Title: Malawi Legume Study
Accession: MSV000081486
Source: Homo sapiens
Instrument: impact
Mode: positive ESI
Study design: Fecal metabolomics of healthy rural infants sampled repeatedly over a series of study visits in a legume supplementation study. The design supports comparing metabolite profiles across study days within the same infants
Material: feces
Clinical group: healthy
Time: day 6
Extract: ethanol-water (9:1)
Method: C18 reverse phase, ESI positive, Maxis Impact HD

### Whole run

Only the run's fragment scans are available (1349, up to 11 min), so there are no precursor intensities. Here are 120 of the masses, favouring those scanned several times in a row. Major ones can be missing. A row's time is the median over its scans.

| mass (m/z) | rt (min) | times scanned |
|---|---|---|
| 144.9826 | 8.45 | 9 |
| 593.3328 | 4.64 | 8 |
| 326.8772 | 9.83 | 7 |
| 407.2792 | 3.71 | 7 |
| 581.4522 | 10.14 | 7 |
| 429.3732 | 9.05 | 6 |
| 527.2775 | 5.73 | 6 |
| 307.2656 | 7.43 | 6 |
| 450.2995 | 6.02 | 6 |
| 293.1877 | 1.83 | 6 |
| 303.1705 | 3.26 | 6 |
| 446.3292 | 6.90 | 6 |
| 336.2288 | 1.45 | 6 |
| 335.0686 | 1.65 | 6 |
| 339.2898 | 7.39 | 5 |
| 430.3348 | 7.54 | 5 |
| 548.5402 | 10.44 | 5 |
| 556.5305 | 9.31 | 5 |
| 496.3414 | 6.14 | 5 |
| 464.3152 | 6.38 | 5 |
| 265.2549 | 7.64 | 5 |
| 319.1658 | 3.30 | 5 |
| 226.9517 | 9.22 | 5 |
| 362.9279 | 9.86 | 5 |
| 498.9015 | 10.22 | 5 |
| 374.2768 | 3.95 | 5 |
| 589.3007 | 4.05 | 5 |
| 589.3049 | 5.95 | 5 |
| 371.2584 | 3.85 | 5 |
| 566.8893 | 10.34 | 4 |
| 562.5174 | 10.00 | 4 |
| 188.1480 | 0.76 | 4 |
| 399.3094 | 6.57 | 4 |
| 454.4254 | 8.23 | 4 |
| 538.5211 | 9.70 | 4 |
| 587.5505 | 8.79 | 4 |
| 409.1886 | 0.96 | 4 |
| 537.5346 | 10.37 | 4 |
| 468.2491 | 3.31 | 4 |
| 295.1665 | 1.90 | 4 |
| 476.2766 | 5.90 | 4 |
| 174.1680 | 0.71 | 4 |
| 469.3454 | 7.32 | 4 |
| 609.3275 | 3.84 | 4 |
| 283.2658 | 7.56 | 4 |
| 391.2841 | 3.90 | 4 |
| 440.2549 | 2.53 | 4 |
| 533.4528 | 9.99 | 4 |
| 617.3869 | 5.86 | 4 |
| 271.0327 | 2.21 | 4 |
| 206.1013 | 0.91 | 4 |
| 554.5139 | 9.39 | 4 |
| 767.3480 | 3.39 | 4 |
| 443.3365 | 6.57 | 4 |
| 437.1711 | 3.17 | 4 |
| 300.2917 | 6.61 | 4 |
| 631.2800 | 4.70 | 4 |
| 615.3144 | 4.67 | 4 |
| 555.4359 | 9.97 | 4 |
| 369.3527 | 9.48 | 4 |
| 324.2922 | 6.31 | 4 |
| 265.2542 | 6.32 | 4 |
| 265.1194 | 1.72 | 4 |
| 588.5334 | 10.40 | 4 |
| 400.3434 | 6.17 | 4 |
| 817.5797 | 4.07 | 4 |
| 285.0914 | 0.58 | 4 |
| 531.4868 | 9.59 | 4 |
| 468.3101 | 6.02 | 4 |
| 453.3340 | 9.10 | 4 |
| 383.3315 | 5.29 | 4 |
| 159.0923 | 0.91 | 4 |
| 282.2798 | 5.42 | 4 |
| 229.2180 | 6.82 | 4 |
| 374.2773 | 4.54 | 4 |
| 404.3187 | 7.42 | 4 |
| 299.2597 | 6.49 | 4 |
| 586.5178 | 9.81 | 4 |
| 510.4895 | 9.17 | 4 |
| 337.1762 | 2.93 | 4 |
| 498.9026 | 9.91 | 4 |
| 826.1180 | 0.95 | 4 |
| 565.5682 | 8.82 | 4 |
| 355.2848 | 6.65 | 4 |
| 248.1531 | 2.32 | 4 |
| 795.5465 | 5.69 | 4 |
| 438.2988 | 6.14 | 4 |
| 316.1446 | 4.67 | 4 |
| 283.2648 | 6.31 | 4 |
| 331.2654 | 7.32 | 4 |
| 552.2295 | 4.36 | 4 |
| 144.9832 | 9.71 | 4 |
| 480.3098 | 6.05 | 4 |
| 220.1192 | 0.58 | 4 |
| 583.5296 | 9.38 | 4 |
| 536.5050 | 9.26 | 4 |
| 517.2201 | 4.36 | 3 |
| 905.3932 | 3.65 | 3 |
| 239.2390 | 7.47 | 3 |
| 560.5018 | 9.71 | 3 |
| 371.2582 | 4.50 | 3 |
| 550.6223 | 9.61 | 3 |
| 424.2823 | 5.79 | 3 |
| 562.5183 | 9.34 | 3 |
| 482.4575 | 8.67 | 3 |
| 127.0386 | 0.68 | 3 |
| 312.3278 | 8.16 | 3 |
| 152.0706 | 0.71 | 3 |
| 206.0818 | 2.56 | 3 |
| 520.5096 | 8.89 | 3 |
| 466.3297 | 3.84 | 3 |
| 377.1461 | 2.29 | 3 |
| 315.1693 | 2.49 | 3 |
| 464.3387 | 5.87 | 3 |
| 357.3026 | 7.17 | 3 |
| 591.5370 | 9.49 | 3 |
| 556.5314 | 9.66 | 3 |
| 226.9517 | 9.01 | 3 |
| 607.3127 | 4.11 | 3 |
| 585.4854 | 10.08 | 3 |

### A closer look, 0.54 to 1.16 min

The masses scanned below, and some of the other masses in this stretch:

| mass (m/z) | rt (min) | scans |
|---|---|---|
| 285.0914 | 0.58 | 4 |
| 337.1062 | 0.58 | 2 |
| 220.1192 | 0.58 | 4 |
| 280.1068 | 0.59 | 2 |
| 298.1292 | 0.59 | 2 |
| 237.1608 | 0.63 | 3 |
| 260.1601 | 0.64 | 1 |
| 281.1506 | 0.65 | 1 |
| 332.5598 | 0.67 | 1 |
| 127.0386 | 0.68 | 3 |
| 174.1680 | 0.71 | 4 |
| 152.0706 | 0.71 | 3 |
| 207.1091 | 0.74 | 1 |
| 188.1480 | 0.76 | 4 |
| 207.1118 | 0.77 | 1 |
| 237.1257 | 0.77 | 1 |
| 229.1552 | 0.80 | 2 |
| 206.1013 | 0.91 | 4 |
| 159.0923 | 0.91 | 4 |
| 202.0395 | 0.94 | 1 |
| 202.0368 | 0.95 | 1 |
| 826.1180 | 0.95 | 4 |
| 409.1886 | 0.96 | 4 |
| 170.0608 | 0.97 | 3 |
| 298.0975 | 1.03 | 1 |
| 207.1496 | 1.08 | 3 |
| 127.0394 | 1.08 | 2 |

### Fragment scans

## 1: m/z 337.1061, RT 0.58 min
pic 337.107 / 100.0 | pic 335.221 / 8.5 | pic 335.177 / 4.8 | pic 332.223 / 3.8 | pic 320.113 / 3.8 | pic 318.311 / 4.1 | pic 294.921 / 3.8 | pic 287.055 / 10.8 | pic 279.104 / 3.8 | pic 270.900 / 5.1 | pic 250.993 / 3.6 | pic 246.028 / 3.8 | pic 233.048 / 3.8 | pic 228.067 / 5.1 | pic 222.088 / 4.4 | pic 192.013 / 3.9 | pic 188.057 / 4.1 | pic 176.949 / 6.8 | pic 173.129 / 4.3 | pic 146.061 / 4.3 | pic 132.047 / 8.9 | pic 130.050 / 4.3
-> Composition C18H18NaO5+; not identified further. This ion alone may not settle the call.

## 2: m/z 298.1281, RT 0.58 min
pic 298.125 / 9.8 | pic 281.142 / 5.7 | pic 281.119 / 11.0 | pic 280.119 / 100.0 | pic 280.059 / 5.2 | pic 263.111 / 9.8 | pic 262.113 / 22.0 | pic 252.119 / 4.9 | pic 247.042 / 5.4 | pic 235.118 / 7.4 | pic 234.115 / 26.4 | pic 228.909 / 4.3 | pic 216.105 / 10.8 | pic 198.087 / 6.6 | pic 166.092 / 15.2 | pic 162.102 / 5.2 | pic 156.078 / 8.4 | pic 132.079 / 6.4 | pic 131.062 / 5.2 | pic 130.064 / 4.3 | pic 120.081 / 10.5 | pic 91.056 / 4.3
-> Composition C14H20NO6+; not identified further. A better scan would help confirm this. Estimated probability 0.97.
Assigned peaks:
- 280.119 C14H18NO5+ loss of H2O
- 234.115 C13H16NO3+ loss of CH2O2 + H2O
- 120.081 C8H10N+
- 91.056 C7H7+

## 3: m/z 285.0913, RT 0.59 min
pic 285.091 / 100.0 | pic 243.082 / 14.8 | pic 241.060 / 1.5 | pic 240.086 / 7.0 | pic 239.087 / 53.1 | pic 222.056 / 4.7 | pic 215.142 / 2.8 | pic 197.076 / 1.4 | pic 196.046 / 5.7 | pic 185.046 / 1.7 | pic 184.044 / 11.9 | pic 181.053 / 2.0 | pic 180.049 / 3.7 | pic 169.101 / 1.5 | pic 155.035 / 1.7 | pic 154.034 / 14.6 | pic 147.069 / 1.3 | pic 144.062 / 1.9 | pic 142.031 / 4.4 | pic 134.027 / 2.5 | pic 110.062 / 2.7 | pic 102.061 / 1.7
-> Likely formula C12H16N2O4S ([M+H]+, ion C12H17N2O4S+). Estimated probability 0.93. Likely class: Carboxylic acids and derivatives. A better scan would help confirm this.
Assigned peaks:
- 285.091 precursor
- 243.082 C10H15N2O3S+ loss of C2H2O
- 239.087 C11H15N2O2S+ loss of CH2O2
- 184.044 C8H10NO2S+
- 180.049 C9H10NOS+
- 154.034 C7H8NOS+
- 142.031 C6H8NOS+
- 134.027 C4H8NO2S+
- 110.062 C6H8NO+
Ranked candidates for C12H16N2O4S [M+H]+:
- 0.18 CC(=O)Nc1ccc(O)c(SCCC(N)C(=O)O)c1 (in silico)
- 0.82 not listed

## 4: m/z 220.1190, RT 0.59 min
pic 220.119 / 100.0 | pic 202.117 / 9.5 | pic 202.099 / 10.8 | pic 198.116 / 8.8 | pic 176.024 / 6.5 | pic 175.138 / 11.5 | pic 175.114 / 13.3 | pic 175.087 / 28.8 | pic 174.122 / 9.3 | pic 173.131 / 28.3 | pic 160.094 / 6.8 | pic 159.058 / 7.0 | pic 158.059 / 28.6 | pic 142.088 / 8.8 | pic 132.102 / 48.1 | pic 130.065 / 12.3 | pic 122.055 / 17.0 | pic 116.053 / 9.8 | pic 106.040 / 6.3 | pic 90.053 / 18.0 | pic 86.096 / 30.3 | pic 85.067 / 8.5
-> Best ion formula, uncertain: C9H18NO5+.

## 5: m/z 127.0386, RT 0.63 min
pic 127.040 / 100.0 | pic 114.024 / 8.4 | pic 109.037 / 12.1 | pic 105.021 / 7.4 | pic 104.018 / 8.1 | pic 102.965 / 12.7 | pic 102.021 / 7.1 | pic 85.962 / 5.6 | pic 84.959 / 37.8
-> Best ion formula, uncertain: C6H7O3+. A better scan would help confirm this.

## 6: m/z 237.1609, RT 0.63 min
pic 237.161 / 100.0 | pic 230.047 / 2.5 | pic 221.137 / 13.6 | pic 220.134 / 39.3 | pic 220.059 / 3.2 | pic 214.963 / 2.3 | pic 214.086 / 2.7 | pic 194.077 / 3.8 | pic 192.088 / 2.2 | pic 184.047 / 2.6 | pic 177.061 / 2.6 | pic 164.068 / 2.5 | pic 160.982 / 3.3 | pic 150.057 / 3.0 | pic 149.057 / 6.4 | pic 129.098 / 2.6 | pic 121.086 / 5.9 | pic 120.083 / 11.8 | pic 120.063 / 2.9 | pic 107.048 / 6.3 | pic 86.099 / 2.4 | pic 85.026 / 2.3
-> Best ion formula, uncertain: C13H21N2O2+. Estimated probability 0.55.
Assigned peaks:
- 237.161 precursor
- 220.134 C13H18NO2+ loss of NH3
- 107.048 C7H7O+

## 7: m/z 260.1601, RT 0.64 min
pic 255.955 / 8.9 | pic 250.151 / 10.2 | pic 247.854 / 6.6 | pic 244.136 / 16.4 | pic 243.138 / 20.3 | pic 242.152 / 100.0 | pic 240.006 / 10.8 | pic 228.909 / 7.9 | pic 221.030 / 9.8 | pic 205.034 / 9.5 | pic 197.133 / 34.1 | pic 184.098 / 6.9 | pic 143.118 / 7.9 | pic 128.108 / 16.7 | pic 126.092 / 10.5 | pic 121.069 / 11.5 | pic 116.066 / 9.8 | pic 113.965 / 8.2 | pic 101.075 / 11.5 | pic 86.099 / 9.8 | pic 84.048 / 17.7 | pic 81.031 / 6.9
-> Best ion formula, uncertain: C11H22N3O4+.

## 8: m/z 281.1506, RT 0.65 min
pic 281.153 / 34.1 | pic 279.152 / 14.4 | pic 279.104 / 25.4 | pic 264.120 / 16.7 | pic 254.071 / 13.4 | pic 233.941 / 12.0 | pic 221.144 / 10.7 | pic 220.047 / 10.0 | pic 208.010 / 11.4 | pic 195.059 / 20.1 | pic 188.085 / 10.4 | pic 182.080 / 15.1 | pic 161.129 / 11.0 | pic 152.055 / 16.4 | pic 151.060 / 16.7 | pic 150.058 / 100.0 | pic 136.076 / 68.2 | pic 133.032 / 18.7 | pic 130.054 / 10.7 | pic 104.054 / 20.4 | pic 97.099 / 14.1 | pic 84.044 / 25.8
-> Composition C14H21N2O4+; not identified further. A better scan would help confirm this. Much of the strong signal is not assigned to this ion.

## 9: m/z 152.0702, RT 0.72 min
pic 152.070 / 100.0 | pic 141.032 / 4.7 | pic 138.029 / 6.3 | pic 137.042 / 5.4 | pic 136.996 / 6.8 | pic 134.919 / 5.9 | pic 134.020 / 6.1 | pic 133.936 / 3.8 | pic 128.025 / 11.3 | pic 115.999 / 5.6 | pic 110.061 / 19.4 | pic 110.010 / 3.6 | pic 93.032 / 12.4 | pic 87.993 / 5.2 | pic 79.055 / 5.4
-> Likely formula C8H9NO2 ([M+H]+, ion C8H10NO2+).

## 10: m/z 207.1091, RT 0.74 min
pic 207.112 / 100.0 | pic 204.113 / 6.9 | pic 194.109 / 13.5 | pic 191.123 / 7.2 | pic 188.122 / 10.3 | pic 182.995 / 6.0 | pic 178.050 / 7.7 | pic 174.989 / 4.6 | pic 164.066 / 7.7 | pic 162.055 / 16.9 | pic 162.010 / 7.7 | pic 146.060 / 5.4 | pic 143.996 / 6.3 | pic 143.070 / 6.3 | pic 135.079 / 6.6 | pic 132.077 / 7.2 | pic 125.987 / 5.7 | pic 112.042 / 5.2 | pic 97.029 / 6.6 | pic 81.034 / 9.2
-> Best ion formula, uncertain: C9H16N2NaO2+. This ion alone may not settle the call.

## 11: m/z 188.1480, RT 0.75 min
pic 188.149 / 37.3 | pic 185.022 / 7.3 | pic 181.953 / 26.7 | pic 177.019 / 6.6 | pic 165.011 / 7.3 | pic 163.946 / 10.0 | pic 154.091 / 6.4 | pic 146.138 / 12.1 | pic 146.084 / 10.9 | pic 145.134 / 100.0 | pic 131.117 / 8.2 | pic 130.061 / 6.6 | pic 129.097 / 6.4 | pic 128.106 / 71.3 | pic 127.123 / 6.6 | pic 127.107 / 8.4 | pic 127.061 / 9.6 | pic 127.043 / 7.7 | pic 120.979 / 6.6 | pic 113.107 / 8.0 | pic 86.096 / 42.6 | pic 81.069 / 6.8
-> Low-mass fragments fit 86.096 C5H12N+. Often a marker: 86.096 (leucine or isoleucine immonium); isomers are possible. Formula: undetermined. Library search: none.

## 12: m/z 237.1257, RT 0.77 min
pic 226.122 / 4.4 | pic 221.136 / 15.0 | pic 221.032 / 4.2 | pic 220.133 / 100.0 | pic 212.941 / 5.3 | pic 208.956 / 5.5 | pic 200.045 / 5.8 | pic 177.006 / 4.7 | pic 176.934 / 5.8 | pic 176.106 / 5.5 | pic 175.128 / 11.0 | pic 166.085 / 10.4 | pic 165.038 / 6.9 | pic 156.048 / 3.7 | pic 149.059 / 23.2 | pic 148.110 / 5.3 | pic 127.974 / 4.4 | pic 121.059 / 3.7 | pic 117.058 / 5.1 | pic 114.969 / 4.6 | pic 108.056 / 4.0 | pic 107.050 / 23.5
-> Best ion formula, uncertain: C12H17N2O3+. A better scan would help confirm this.

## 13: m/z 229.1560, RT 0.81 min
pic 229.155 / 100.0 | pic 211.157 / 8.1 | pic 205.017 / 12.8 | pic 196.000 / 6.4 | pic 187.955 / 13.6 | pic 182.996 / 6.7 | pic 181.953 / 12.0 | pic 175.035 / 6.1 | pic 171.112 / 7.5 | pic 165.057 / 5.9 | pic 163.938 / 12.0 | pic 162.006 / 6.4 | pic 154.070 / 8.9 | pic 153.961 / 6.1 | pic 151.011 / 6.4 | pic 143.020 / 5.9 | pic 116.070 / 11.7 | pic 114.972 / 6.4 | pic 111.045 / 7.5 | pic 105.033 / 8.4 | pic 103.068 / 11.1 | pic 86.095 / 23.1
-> Composition C11H21N2O3+; not identified further. A better scan would help confirm this.

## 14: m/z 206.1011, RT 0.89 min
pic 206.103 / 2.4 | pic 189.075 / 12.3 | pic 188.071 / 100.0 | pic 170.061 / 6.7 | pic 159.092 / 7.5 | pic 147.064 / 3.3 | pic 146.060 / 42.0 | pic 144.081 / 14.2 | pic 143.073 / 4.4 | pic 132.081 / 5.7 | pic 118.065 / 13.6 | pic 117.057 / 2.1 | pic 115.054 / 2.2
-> Low-mass fragments fit 144.081 C10H10N+, 132.081 C9H10N+, 118.065 C8H8N+. Formula: undetermined. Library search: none.

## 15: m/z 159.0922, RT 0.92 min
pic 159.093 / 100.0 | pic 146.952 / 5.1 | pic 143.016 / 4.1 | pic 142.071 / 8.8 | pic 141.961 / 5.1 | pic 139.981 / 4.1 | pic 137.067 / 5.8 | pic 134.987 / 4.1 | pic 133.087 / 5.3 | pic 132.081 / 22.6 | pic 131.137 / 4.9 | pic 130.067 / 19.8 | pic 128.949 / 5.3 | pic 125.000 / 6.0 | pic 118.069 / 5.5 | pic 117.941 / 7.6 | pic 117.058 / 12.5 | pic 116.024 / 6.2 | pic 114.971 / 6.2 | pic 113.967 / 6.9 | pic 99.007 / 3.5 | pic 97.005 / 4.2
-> Likely formula C10H10N2 ([M+H]+, ion C10H11N2+).

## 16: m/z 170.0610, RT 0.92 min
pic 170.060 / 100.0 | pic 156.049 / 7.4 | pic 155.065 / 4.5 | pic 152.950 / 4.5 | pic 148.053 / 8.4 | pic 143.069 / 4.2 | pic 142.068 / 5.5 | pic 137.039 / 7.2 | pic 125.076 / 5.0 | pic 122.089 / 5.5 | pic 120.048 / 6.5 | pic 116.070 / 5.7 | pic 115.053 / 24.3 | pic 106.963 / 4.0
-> Best ion formula, uncertain: C11H8NO+.

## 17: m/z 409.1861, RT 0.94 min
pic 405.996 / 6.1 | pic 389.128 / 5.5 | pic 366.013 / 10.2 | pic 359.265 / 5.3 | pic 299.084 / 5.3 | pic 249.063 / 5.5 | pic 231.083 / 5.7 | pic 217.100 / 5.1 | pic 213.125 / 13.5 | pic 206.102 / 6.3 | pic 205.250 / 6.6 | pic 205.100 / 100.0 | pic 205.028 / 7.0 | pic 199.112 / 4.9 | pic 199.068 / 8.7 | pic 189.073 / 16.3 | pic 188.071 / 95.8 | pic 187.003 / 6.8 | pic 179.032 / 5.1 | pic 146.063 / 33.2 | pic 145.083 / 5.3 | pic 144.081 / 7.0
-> Best ion formula, uncertain: C22H25N4O4+. A better scan would help confirm this. Estimated probability 0.88.
Assigned peaks:
- 299.084 C19H11N2O2+
- 249.063 C10H9N4O4+
- 231.083 C17H11O+
- 217.100 C17H13+
- 213.125 C10H17N2O3+
- 205.100 C16H13+
- 199.112 C14H15O+
- 188.071 C11H10NO2+
- 144.081 C10H10N+

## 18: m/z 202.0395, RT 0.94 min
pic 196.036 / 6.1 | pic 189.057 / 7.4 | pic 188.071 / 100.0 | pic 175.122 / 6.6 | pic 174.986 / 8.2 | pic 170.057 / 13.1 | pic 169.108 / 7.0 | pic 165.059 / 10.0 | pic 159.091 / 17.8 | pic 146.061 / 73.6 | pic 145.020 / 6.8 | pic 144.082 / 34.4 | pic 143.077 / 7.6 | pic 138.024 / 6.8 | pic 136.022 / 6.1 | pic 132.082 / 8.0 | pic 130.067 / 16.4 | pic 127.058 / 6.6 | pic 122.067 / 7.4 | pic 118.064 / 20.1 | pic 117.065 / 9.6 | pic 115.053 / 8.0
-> Formula: undetermined. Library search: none.

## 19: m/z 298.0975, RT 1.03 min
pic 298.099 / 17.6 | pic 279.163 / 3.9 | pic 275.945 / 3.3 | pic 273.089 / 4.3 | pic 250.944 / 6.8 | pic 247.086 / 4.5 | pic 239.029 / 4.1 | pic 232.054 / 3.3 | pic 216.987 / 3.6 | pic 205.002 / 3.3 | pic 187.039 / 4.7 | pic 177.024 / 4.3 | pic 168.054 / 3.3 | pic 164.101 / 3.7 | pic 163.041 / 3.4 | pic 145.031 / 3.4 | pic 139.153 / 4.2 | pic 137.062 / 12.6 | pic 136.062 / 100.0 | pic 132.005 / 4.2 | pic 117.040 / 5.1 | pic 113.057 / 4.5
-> Tentatively 5'-methylthioadenosine, CSCC1OC(n2cnc3c(N)ncnc32)C(O)C1O (C11H15N5O3S, [M+H]+). Estimated probability 0.56. Likely class: 5'-deoxyribonucleosides.
Assigned peaks:
- 298.099 precursor
- 177.024 C7H5N4S+
- 136.062 C5H6N5+
Ranked candidates for C11H15N5O3S [M+H]+:
- 0.56 5'-methylthioadenosine, CSCC1OC(n2cnc3c(N)ncnc32)C(O)C1O
- 0.11 CSC1C(O)C(CO)OC1n1cnc2c(N)ncnc21
- 0.05 CC1(n2cnc3c(N)ncnc32)OC(CO)C(O)C1S
- 0.28 not listed

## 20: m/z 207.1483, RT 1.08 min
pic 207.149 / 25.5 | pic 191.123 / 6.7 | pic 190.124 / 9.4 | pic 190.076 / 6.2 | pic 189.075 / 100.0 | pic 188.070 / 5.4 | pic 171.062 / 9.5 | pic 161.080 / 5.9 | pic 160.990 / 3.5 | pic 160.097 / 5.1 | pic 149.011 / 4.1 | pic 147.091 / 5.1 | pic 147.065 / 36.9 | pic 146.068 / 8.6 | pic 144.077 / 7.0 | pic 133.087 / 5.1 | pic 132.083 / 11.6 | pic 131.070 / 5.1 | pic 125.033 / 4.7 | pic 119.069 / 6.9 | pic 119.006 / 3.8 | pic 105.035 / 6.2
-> Composition C12H19N2O+; not identified further. A better scan would help confirm this. Much of the strong signal is not assigned to this ion.

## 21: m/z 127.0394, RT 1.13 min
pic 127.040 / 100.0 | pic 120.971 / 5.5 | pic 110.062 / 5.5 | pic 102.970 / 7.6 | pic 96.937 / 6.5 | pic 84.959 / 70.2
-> Best ion formula, uncertain: C6H7O3+. A better scan would help confirm this.

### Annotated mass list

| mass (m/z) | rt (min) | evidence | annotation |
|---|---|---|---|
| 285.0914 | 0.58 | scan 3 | probably C12H16N2O4S [M+H]+ |
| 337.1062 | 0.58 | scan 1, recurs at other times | probably C18H18NaO5+ (perhaps background, or a peak's tail) |
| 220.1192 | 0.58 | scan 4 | tentatively C9H18NO5+ |
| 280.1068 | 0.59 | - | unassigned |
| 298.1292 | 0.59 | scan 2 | probably C14H20NO6+ |
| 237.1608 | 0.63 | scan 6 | tentatively C13H21N2O2+ |
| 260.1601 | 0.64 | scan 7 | tentatively C11H22N3O4+ |
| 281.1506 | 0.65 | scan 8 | probably C14H21N2O4+ (the spectrum may be mixed) |
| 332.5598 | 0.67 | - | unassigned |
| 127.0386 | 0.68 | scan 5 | tentatively C6H7O3+ |
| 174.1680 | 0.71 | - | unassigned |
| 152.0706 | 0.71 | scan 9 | probably C8H9NO2 [M+H]+ |
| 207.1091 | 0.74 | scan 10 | tentatively C9H16N2NaO2+ |
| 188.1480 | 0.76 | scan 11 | unassigned |
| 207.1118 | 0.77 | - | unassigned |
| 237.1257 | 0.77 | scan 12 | tentatively C12H17N2O3+ |
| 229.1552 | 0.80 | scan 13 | probably C11H21N2O3+ |
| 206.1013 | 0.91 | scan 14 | unassigned |
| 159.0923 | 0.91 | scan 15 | probably C10H10N2 [M+H]+ |
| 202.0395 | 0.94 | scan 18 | unassigned |
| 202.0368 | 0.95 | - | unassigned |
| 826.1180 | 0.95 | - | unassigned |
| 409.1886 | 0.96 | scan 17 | tentatively C22H25N4O4+ |
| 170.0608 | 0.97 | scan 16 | tentatively C11H8NO+ |
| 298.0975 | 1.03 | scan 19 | tentatively 5'-methylthioadenosine, C11H15N5O3S [M+H]+ |
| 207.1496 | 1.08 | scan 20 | probably C12H19N2O+ (the spectrum may be mixed) |
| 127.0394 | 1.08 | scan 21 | tentatively C6H7O3+ |